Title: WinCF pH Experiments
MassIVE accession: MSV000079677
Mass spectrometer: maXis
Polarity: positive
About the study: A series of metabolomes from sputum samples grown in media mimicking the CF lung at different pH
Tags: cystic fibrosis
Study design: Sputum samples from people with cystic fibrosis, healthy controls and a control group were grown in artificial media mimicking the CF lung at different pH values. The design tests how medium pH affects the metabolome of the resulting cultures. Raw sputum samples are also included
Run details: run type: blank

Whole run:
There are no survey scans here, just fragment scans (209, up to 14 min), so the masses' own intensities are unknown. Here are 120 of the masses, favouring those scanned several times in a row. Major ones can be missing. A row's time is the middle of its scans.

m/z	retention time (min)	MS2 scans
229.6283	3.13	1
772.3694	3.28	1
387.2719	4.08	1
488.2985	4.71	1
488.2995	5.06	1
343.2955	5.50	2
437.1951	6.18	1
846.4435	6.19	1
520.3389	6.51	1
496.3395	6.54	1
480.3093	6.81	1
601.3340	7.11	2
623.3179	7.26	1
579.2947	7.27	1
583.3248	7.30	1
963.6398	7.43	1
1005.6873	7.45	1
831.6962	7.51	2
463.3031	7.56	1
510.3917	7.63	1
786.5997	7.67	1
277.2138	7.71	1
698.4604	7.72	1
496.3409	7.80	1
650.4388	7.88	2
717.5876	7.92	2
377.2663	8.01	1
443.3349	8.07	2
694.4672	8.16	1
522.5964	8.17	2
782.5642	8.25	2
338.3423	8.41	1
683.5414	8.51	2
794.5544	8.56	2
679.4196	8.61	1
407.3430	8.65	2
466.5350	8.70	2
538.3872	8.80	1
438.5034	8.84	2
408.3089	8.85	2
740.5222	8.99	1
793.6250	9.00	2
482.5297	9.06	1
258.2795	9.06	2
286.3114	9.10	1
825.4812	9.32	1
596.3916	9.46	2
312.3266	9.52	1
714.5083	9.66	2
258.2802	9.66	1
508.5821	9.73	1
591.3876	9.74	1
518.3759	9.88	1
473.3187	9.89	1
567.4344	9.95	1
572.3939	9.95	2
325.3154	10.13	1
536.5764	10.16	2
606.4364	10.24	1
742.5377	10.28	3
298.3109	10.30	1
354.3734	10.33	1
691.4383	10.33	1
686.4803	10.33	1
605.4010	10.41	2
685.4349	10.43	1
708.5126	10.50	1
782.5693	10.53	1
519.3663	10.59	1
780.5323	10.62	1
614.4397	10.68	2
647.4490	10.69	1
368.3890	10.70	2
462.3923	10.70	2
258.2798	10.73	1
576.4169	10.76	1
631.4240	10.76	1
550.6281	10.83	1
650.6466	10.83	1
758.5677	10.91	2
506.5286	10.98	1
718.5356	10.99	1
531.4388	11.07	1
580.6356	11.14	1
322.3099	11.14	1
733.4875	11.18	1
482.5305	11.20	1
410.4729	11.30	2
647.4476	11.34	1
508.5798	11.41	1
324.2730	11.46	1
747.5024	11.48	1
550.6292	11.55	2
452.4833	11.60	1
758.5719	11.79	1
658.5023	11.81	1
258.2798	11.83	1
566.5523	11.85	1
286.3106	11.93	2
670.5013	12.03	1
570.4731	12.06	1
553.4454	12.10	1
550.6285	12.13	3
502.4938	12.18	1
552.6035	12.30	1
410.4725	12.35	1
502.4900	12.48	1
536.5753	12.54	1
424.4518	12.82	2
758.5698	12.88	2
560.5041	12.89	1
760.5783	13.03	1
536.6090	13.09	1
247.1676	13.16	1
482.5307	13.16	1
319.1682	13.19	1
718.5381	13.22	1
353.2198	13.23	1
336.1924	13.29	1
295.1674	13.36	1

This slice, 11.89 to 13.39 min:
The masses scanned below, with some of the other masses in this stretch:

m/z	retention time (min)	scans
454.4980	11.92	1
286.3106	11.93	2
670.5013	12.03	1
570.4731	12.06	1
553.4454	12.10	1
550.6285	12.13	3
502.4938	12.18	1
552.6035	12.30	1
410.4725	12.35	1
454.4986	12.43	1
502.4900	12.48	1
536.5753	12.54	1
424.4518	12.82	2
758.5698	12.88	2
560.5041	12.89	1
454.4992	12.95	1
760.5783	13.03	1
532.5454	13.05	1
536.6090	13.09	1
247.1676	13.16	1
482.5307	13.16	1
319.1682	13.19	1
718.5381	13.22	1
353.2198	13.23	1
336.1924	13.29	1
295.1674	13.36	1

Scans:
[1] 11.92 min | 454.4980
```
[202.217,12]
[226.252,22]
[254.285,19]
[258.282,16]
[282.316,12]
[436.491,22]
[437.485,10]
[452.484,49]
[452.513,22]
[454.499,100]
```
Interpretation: Best ion formula, uncertain: C30H64NO+.

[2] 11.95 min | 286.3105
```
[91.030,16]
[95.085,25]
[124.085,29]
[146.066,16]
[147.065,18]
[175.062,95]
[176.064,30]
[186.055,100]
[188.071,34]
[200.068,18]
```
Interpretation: Best ion formula, uncertain: C18H40NO+. Much of the strong signal is not assigned to this ion.

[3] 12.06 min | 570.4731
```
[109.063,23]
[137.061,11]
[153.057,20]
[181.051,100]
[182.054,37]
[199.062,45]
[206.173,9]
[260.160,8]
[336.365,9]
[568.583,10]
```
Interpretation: Best ion formula, uncertain: C33H64NO6+.

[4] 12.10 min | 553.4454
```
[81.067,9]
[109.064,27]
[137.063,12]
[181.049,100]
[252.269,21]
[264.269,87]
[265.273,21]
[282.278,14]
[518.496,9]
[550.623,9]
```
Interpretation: Best ion formula, uncertain: C33H61O6+. This scan alone may not settle the call. Much of the strong signal is not assigned to this ion.

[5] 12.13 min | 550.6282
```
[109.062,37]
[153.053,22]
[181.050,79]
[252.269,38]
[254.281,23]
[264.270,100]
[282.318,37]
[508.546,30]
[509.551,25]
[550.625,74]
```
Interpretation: Best ion formula, uncertain: C38H80N+. Much of the strong signal is not assigned to this ion.

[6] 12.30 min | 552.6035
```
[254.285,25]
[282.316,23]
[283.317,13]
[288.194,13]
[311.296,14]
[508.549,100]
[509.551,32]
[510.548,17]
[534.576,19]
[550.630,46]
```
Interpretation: No formula scored well. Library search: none.

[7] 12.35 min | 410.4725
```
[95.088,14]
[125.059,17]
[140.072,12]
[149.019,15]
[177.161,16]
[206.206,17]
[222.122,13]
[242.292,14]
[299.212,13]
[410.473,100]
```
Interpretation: Best ion formula, uncertain: C28H60N+. This scan alone may not settle the call. Much of the strong signal is not assigned to this ion.

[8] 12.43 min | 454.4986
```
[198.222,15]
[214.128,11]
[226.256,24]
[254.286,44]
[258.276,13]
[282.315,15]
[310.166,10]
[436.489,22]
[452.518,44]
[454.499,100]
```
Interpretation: Best ion formula, uncertain: C30H64NO+.

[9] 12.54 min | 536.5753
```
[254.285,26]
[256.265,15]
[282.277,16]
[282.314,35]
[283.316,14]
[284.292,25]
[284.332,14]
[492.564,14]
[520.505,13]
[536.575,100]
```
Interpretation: Best ion formula, uncertain: C36H74NO+.

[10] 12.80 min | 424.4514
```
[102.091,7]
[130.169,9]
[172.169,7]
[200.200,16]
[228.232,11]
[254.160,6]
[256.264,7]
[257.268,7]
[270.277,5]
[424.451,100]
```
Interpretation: Best ion formula, uncertain: C28H58NO+.

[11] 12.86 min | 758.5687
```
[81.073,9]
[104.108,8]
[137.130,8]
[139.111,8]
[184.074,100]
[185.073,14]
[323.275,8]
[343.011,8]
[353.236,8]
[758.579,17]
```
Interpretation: C42H81NO8P+; most likely C42H80NO8P as [M+H]+. No structure assigned.
Assigned peaks: 184.074 = C5H15NO4P+; 139.111 = C9H15O+

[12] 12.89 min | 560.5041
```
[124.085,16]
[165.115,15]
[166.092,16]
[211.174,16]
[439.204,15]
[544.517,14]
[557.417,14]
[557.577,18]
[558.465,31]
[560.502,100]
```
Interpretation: No formula scored well. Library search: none.

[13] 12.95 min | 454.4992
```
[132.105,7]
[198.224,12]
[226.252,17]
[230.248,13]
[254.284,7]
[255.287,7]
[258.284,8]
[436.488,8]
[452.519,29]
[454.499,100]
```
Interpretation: Best ion formula, uncertain: C30H64NO+. This scan alone may not settle the call.

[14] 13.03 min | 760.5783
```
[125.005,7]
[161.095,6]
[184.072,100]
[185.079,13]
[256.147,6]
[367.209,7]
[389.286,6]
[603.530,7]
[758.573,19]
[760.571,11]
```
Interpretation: Best ion formula, uncertain: C42H81NO8P+. The selected precursor is its M+2 isotope peak.

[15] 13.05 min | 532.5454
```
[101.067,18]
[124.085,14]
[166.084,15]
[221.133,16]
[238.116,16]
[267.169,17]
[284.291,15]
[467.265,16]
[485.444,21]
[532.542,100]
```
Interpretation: Best ion formula, uncertain: C34H71NNaO+. Another ion of the same compound would help confirm this. Much of the strong signal is not assigned to this ion.

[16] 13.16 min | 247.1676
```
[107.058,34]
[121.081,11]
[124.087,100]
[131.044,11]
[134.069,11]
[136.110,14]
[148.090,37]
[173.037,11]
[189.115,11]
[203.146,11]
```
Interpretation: Best ion formula, uncertain: C12H19N6+. This scan alone may not settle the call. Much of the strong signal is not assigned to this ion.

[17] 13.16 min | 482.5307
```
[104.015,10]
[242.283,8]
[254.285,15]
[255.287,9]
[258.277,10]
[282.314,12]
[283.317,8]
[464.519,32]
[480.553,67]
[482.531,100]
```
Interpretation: The ion is C32H68NO+. This scan alone may not settle the call.

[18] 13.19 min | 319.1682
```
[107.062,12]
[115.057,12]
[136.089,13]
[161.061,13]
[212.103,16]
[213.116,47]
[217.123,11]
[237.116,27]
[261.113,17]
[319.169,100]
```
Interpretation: No formula scored well. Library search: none.

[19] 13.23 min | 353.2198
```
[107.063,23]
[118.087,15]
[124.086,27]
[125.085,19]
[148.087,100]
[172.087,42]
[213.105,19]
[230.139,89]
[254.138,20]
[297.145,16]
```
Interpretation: Small ions: 124.086 C6H10N3+, 118.087 C5H12NO2+. Tentative formulas, best first: C17H29N4O4+, score 0.22. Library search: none.

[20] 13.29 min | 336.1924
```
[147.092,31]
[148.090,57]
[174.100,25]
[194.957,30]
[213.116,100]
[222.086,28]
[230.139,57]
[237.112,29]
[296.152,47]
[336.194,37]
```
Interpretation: Best ion formula, uncertain: C18H22N7+. This scan alone may not settle the call. Much of the strong signal is not assigned to this ion.

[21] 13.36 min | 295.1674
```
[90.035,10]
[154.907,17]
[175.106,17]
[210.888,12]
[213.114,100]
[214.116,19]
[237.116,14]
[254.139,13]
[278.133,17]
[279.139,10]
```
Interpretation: Best ion formula, uncertain: C16H19N6+.

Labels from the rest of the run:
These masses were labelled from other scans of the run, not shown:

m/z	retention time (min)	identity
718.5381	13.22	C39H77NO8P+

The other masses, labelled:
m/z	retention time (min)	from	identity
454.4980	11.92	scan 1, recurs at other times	tentatively C30H64NO+ (perhaps background, or a peak's tail)
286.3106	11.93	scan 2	tentatively C18H40NO+ (the spectrum may be mixed)
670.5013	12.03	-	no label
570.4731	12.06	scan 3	tentatively C33H64NO6+
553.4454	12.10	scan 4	tentatively C33H61O6+ (the spectrum may be mixed)
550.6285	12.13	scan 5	tentatively C38H80N+ (the spectrum may be mixed)
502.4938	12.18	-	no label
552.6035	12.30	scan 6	no label
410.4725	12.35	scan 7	tentatively C28H60N+ (the spectrum may be mixed)
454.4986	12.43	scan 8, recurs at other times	tentatively C30H64NO+ (perhaps background, or a peak's tail)
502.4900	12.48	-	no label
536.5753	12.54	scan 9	tentatively C36H74NO+
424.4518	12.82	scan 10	tentatively C28H58NO+
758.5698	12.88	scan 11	probably C42H80NO8P [M+H]+
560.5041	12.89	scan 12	no label
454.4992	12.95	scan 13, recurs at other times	tentatively C30H64NO+ (perhaps background, or a peak's tail)
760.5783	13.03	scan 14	perhaps an isotope peak of C42H81NO8P+
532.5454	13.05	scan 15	tentatively C34H71NNaO+ (the spectrum may be mixed)
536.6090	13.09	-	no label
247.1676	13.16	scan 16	tentatively C12H19N6+ (the spectrum may be mixed)
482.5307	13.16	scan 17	probably C32H68NO+
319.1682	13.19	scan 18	no label
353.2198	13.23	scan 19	no label
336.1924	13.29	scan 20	tentatively C18H22N7+ (the spectrum may be mixed)
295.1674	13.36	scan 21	tentatively C16H19N6+